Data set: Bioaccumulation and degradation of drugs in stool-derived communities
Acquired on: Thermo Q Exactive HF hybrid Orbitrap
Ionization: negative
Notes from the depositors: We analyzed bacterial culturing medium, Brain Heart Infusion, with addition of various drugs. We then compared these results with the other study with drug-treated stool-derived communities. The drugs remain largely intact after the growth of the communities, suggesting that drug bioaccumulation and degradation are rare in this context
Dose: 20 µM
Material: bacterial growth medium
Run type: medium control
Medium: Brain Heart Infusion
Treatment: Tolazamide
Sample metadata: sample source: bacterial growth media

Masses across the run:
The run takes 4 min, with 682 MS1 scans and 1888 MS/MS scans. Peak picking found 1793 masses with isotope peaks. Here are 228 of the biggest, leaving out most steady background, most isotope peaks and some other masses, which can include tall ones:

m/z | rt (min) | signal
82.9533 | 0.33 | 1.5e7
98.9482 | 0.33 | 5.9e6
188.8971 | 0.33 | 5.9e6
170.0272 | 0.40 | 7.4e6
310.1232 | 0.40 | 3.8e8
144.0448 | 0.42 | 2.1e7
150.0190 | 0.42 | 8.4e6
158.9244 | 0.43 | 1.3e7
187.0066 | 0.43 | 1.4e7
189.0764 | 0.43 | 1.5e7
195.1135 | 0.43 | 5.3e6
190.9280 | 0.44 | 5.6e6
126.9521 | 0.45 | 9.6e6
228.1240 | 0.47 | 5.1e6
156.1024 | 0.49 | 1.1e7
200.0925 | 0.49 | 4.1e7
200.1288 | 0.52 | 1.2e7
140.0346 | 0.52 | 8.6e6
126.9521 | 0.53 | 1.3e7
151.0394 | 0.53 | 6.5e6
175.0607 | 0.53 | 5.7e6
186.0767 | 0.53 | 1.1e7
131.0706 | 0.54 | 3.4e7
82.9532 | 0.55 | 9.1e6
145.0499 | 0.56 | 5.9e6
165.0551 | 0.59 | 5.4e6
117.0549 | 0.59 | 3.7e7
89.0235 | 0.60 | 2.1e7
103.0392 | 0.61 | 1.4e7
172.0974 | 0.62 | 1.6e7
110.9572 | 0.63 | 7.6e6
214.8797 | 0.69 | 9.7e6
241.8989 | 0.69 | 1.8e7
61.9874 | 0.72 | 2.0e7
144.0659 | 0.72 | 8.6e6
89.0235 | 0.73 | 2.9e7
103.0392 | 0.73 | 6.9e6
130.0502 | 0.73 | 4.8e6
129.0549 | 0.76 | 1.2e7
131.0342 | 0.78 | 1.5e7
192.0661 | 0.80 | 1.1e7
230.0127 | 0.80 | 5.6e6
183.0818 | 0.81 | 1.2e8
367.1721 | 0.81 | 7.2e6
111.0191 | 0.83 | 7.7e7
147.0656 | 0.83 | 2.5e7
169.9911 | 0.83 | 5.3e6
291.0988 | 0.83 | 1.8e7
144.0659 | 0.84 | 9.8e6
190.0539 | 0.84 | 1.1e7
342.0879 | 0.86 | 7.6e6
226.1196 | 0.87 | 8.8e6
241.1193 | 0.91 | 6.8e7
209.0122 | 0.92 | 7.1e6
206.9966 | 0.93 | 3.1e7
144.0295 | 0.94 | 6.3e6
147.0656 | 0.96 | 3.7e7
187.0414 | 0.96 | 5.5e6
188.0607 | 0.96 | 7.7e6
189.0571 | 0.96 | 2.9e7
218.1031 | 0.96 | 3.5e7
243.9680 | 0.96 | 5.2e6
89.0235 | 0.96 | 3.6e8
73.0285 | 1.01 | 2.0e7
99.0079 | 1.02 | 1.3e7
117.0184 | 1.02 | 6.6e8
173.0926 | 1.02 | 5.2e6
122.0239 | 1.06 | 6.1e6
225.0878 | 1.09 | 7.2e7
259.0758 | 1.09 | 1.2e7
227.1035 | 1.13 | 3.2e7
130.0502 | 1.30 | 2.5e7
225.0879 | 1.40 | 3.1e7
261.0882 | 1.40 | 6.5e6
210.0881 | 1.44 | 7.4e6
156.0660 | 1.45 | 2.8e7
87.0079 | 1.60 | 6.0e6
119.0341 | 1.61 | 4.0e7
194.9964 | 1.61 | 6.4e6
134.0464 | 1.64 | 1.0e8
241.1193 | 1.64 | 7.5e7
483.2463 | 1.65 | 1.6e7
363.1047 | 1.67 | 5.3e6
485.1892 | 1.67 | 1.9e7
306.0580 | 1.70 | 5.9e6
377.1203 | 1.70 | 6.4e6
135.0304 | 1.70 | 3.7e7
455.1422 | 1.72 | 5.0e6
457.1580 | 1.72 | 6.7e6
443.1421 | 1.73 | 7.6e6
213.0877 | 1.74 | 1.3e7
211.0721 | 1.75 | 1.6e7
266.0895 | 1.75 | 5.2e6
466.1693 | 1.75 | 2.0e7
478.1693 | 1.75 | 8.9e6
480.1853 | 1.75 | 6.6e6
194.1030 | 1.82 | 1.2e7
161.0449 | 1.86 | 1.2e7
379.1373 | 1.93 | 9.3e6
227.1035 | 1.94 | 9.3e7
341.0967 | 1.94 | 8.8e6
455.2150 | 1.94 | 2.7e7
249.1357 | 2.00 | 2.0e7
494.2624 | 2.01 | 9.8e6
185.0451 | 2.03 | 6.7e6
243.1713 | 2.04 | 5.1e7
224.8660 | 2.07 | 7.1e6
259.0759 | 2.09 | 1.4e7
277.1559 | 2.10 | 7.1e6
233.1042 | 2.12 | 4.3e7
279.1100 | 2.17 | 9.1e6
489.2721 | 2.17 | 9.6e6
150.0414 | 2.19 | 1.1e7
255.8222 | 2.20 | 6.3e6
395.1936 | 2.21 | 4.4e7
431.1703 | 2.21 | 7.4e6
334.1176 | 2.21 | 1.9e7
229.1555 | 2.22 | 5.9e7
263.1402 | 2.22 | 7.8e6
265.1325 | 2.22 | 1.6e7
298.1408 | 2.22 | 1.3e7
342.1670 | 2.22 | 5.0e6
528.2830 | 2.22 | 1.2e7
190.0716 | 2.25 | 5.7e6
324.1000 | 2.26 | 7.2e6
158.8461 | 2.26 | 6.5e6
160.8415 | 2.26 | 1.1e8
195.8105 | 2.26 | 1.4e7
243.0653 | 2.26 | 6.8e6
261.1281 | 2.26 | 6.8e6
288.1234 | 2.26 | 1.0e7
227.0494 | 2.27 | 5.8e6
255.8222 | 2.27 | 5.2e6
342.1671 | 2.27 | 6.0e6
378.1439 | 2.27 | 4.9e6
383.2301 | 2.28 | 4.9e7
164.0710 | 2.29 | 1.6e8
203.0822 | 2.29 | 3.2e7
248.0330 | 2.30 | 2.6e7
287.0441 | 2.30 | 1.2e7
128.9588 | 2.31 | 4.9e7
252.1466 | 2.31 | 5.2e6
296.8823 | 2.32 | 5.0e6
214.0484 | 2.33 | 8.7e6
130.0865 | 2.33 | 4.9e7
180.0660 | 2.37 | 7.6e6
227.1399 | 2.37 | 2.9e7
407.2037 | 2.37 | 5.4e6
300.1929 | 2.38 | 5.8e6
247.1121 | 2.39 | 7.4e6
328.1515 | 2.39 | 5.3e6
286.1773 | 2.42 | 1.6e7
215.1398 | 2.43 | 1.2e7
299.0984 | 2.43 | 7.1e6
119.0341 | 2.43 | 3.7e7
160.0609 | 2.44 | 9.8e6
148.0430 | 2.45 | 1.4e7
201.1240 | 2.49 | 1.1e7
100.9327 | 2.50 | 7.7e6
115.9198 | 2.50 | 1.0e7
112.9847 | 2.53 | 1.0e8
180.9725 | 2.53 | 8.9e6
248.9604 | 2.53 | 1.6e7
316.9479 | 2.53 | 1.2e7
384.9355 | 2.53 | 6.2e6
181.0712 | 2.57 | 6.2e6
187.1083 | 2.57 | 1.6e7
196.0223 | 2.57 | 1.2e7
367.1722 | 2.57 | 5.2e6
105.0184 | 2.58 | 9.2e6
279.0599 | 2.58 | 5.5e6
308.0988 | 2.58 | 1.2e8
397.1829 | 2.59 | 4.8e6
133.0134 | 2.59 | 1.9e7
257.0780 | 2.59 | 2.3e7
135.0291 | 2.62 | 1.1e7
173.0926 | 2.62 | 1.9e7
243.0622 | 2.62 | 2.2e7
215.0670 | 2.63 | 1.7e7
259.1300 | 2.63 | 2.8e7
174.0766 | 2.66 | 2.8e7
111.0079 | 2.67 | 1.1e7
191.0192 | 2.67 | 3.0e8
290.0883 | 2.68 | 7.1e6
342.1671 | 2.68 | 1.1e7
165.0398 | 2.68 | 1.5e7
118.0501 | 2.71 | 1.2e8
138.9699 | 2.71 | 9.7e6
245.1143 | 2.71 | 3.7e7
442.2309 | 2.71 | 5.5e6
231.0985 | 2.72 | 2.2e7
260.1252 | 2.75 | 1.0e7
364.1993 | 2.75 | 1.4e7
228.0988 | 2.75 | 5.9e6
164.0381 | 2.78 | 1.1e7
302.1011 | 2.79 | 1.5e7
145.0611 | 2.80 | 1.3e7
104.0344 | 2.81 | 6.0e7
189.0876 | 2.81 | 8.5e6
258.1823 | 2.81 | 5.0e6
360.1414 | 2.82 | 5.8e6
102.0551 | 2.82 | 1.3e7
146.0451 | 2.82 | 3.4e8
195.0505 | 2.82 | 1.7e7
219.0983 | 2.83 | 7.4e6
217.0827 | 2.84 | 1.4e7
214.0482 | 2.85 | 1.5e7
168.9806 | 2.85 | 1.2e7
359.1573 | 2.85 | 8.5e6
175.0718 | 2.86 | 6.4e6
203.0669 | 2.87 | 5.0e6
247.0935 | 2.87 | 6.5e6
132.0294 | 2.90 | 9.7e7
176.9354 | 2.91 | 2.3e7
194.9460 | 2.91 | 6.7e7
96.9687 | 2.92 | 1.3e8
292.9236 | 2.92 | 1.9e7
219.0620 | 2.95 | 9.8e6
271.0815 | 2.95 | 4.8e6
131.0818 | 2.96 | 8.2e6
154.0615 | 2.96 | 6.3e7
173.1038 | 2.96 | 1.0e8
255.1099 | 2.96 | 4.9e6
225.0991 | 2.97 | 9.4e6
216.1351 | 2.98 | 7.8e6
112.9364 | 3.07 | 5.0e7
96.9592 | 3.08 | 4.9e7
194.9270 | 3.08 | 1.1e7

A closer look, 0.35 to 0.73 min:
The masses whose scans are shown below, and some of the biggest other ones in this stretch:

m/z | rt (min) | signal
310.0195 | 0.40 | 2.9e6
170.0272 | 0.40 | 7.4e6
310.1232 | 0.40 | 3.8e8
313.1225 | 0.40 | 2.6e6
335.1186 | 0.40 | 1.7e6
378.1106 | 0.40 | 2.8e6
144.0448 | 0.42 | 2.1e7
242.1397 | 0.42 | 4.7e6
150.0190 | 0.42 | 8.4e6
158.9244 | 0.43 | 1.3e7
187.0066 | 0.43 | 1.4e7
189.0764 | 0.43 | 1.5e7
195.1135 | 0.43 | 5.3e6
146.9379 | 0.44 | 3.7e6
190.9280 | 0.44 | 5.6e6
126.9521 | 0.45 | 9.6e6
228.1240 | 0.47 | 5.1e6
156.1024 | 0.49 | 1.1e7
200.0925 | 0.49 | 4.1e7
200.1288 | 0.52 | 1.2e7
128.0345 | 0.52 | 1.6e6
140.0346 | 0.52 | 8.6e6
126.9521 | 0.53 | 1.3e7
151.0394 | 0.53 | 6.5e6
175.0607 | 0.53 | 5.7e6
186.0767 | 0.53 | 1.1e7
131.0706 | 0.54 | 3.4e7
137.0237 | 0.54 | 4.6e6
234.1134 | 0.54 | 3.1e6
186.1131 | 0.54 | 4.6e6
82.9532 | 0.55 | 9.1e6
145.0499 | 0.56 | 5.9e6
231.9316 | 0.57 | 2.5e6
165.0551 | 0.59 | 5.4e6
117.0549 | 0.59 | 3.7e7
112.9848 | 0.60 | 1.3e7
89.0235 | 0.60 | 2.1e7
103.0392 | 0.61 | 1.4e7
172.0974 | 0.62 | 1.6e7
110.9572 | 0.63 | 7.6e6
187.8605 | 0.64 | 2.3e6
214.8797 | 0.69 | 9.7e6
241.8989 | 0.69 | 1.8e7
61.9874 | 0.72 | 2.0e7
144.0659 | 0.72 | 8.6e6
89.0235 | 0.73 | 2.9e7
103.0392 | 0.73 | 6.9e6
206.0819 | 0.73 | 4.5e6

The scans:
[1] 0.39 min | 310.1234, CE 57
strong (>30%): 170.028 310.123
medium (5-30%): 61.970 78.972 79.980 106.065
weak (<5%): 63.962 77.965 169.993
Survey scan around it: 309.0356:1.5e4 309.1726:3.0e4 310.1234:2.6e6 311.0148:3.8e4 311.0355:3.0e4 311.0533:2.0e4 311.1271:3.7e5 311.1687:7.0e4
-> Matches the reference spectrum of tolazamide. Formula C14H21N3O3S, ion [M-H]-, structure Cc1ccc(S(=O)(=O)NC(=O)NN2CCCCCC2)cc1. Class: Benzenoids / Benzene and substituted derivatives.
Fragment ions: 310.123 C14H20N3O3S- precursor | 170.028 C7H8NO2S- (piece *NS(=O)(=O)c1ccc(C)cc1) | 106.065 C7H8N-

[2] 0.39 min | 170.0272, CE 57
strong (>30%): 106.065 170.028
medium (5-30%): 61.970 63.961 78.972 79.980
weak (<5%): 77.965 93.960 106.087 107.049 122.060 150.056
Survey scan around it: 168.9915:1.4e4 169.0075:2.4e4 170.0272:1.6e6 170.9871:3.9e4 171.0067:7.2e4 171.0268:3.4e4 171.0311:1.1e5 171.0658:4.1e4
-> Appears at about the same time as scan 1, which has this ion among its fragments, so it may be a piece formed before the scan. Going by this scan only: Ion formula C7H8NO2S-; adduct and structure open. (p = 0.99).
Fragment ions: 170.028 C7H8NO2S- precursor | 122.060 C7H8NO- | 106.065 C7H8N-

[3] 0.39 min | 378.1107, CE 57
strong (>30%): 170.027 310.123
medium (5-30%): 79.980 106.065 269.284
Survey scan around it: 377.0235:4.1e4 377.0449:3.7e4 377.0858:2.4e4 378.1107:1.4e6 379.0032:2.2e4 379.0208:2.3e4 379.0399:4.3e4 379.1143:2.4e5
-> Elutes with scan 1, and together they fit one molecule, C14H21N3O3S, as [M-H]- there and [M-H+HCOONa]- here. [M-H+HCOONa]- of C14H21N3O3S, probably tolazamide, Cc1ccc(S(=O)(=O)NC(=O)NN2CCCCCC2)cc1. (p = 0.78). Likely class: Benzene and substituted derivatives. This ion alone may not settle the call.
Fragment ions: 310.123 C14H20N3O3S- | 170.027 C7H8NO2S- (piece *NS(=O)(=O)c1ccc(C)cc1) | 106.065 C7H8N-

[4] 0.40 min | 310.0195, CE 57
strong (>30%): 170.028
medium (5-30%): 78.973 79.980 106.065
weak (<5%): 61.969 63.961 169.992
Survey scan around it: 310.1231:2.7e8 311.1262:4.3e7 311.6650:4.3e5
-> Ranked ion formulas (unconfirmed): C13H12NO4S2-, score 0.11. The spectrum may be mixed.

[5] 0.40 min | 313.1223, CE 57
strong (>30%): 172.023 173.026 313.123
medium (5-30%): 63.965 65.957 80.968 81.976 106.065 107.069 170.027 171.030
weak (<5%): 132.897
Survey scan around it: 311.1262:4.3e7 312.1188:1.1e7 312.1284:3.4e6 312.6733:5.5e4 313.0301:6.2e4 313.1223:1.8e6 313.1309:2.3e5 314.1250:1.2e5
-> Ranked ion formulas (unconfirmed): C14H21N2O4S-, score 0.18.

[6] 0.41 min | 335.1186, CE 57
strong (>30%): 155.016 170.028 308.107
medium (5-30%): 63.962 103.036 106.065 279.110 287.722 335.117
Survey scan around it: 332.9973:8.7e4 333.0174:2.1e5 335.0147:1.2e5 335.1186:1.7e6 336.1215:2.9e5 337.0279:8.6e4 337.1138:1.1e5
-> Ranked ion formulas (unconfirmed): C15H19N4O3S-, score 0.58. Top candidate: [M-H]- of C15H20N4O3S. If C15H19N4O3S-: assigned ions: 308.107 C14H18N3O3S-, 170.028 C7H8NO2S-, 155.016 C7H7O2S-, 106.065 C7H8N-. Precursor loses HCN to 308.107.

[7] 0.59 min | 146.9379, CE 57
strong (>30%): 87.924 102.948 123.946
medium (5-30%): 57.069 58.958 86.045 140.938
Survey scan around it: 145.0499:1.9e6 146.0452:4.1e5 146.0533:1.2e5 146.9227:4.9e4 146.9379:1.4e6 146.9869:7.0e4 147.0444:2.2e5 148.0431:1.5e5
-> Probably not a sample metabolite as such: iron adduct ion, FeC2H3O4-. (p = 0.96)

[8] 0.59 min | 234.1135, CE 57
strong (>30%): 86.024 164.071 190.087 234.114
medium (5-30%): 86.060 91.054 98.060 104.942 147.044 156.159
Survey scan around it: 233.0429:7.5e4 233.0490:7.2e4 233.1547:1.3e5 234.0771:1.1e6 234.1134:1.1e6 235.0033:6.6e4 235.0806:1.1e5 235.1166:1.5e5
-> [M-H]- of C13H17NO3, probably Phe-C4:0, CCCC(=O)NC(Cc1ccccc1)C(=O)O. (p = 0.78) Likely class: Carboxylic acids and derivatives. The spectrum may be mixed.
Fragment ions: 234.114 C13H16NO3- precursor | 190.087 C11H12NO2- | 164.071 C9H10NO2- (piece *NC(Cc1ccccc1)C(=O)O) | 147.044 C9H7O2- (piece *C(Cc1ccccc1)C(=O)O) | 98.060 C5H8NO- | 91.054 C7H7- (piece *Cc1ccccc1) | 86.060 C4H8NO- (piece *NC(=O)CCC) | 86.024 C3H4NO2-
Possible structures for C13H17NO3 [M-H]- (probability): Phe-C4:0, CCCC(=O)NC(Cc1ccccc1)C(=O)O, p=0.78 | 2-(2-methylpropanoylamino)-3-phenylpropanoic acid, CC(C)C(=O)NC(Cc1ccccc1)C(=O)O, p=0.10 | other, p=0.12

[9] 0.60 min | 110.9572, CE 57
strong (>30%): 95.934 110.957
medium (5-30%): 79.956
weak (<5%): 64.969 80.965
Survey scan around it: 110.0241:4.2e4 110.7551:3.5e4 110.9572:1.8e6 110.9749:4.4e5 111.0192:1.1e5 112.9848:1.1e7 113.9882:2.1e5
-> Tentatively (sulfanylsulfonyl)methane, CS(=O)(=O)S (CH4O2S2, [M-H]-). (p = 0.53). Likely class: Sulfonyls.
Fragment ions: 110.957 CH3O2S2- precursor | 64.969 HO2S-
Possible structures for CH4O2S2 [M-H]- (probability): (sulfanylsulfonyl)methane, CS(=O)(=O)S, p=0.53 | sulfinosulfanylmethane, CSS(=O)O, p=0.14 | other, p=0.33

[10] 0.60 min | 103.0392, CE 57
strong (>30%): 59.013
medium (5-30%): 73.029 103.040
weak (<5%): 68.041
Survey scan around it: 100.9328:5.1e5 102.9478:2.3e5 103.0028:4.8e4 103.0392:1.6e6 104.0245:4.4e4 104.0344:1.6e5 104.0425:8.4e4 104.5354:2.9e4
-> Best ion formula, uncertain: C4H7O3-. (p = 0.62).
Fragment ions: 103.040 C4H7O3- precursor | 73.029 C3H5O2- | 59.013 C2H3O2-

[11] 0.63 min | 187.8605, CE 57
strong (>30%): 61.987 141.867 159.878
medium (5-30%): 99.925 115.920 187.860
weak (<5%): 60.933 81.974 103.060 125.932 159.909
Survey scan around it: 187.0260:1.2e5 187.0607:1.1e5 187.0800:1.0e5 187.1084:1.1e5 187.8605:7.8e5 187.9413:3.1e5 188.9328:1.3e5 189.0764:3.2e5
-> Likely inorganic or metal-containing ion. (p = 0.80)

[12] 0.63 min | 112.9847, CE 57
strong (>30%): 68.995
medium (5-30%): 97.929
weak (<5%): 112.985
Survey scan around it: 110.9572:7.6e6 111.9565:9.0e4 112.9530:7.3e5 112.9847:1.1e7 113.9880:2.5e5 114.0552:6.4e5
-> [M-H]- of C2HF3O2, probably Trifluoroacetic acid, O=C(O)C(F)(F)F. (p = 0.82). Likely class: Carboxylic acids and derivatives.
Fragment ions: 112.985 C2F3O2- precursor | 68.995 CF3-
Possible structures for C2HF3O2 [M-H]- (probability): Trifluoroacetic acid, O=C(O)C(F)(F)F, p=0.82 | other, p=0.18

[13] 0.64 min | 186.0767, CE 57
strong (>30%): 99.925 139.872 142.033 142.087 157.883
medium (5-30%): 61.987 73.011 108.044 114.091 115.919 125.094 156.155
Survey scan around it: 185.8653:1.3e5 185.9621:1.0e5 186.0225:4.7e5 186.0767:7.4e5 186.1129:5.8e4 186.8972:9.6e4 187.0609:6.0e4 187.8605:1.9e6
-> Best ion formula, uncertain: C8H12NO4-. Much of the strong signal is not assigned to this ion. The spectrum may be mixed.

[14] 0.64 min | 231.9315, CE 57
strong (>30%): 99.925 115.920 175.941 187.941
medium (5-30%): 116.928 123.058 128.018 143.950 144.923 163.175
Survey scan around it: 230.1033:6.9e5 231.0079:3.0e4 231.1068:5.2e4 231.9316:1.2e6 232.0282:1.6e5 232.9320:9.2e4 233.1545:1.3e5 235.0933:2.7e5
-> Likely inorganic or metal-containing ion. (p = 0.80)

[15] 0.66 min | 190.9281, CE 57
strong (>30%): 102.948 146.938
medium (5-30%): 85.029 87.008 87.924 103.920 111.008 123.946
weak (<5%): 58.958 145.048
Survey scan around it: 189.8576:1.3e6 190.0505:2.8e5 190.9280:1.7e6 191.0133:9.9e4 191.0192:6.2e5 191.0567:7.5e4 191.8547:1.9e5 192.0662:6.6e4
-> Likely inorganic or metal-containing ion. (p = 0.80)

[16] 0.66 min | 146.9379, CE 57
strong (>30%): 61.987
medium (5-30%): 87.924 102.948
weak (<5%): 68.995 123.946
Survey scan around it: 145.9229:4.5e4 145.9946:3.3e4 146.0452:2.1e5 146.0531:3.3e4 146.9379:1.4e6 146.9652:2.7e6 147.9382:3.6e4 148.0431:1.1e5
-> Likely inorganic or metal-containing ion. A better scan would help confirm this. (p = 0.78) The spectrum may be mixed.

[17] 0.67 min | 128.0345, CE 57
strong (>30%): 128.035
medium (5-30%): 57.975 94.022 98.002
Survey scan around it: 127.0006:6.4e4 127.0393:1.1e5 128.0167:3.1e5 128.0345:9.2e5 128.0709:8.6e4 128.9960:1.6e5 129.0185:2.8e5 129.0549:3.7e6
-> Best ion formula, uncertain: C5H6NO3-. Possibly formed in the source.

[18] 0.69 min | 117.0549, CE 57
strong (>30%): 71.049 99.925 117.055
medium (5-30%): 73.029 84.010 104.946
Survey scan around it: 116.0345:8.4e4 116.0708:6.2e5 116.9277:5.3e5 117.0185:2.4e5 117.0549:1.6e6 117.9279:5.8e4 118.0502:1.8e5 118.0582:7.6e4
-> Ion formula C5H9O3-; adduct and structure open.

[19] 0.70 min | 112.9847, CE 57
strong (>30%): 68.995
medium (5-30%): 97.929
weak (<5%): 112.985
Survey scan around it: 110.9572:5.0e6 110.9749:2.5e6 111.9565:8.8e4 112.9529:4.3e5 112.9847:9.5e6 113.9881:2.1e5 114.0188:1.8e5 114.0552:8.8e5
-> [M-H]- of C2HF3O2, probably Trifluoroacetic acid, O=C(O)C(F)(F)F. (p = 0.82). Likely class: Carboxylic acids and derivatives.
Fragment ions: 112.985 C2F3O2- precursor | 68.995 CF3-
Possible structures for C2HF3O2 [M-H]- (probability): Trifluoroacetic acid, O=C(O)C(F)(F)F, p=0.82 | other, p=0.18

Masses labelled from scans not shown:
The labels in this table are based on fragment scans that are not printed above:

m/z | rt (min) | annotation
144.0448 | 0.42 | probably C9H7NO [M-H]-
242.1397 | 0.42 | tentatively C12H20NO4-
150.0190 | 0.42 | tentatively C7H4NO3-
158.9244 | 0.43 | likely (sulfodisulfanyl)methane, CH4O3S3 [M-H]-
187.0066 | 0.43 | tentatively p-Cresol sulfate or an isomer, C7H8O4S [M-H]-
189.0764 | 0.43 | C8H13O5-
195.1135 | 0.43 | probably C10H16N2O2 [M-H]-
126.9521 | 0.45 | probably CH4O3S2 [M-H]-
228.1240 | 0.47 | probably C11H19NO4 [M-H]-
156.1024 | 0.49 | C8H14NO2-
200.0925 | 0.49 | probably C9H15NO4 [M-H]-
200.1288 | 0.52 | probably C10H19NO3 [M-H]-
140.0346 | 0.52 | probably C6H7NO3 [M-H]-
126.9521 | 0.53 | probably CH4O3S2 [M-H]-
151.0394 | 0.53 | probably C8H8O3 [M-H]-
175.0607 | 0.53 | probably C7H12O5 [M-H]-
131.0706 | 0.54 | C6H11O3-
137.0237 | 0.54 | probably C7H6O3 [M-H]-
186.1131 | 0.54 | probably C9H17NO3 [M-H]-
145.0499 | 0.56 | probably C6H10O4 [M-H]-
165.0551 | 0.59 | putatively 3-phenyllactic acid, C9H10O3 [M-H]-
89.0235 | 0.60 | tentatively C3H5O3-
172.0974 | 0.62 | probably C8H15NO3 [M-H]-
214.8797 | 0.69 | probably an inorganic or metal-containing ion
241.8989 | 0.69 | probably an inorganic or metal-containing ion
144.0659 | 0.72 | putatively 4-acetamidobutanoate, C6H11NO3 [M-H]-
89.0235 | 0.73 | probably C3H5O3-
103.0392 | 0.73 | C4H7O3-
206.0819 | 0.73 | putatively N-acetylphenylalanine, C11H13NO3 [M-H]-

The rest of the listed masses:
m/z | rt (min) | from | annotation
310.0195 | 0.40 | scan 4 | unknown
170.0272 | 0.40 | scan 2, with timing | C7H8NO2S-, probably an in-source fragment of the molecule that gives 310.1232 (putatively tolazamide)
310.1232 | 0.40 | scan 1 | putatively tolazamide, C14H21N3O3S [M-H]-
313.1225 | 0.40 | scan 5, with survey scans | probably an isotope peak of 310.1232
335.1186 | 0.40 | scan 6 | unknown
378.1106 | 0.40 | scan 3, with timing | probably [M-H+HCOONa]- of the molecule that gives 310.1232 (putatively tolazamide)
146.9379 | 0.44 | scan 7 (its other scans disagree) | probably an iron adduct ion
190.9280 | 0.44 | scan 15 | probably an inorganic or metal-containing ion
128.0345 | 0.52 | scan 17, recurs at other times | tentatively C5H6NO3- (perhaps background, or a peak's tail)
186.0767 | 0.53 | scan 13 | tentatively C8H12NO4- (the spectrum may be mixed)
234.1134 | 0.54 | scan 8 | likely Phe-C4:0, C13H17NO3 [M-H]- (the spectrum may be mixed)
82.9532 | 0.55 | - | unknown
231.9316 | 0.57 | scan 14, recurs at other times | probably an inorganic or metal-containing ion (perhaps background, or a peak's tail)
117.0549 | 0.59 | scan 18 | probably C5H9O3-
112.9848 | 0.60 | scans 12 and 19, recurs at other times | likely Trifluoroacetic acid, C2HF3O2 [M-H]-, usually a lab contaminant (perhaps background, or a peak's tail)
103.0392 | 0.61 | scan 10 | tentatively C4H7O3-
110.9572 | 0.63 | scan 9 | tentatively (sulfanylsulfonyl)methane, CH4O2S2 [M-H]-
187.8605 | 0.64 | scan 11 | probably an inorganic or metal-containing ion
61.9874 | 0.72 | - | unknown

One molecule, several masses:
- At 0.40 min, 3 masses probably come from one molecule, putatively tolazamide (C14H21N3O3S): 310.1232 [M-H]-, 378.1106 [M-H+HCOONa]- and 170.0272 fragment.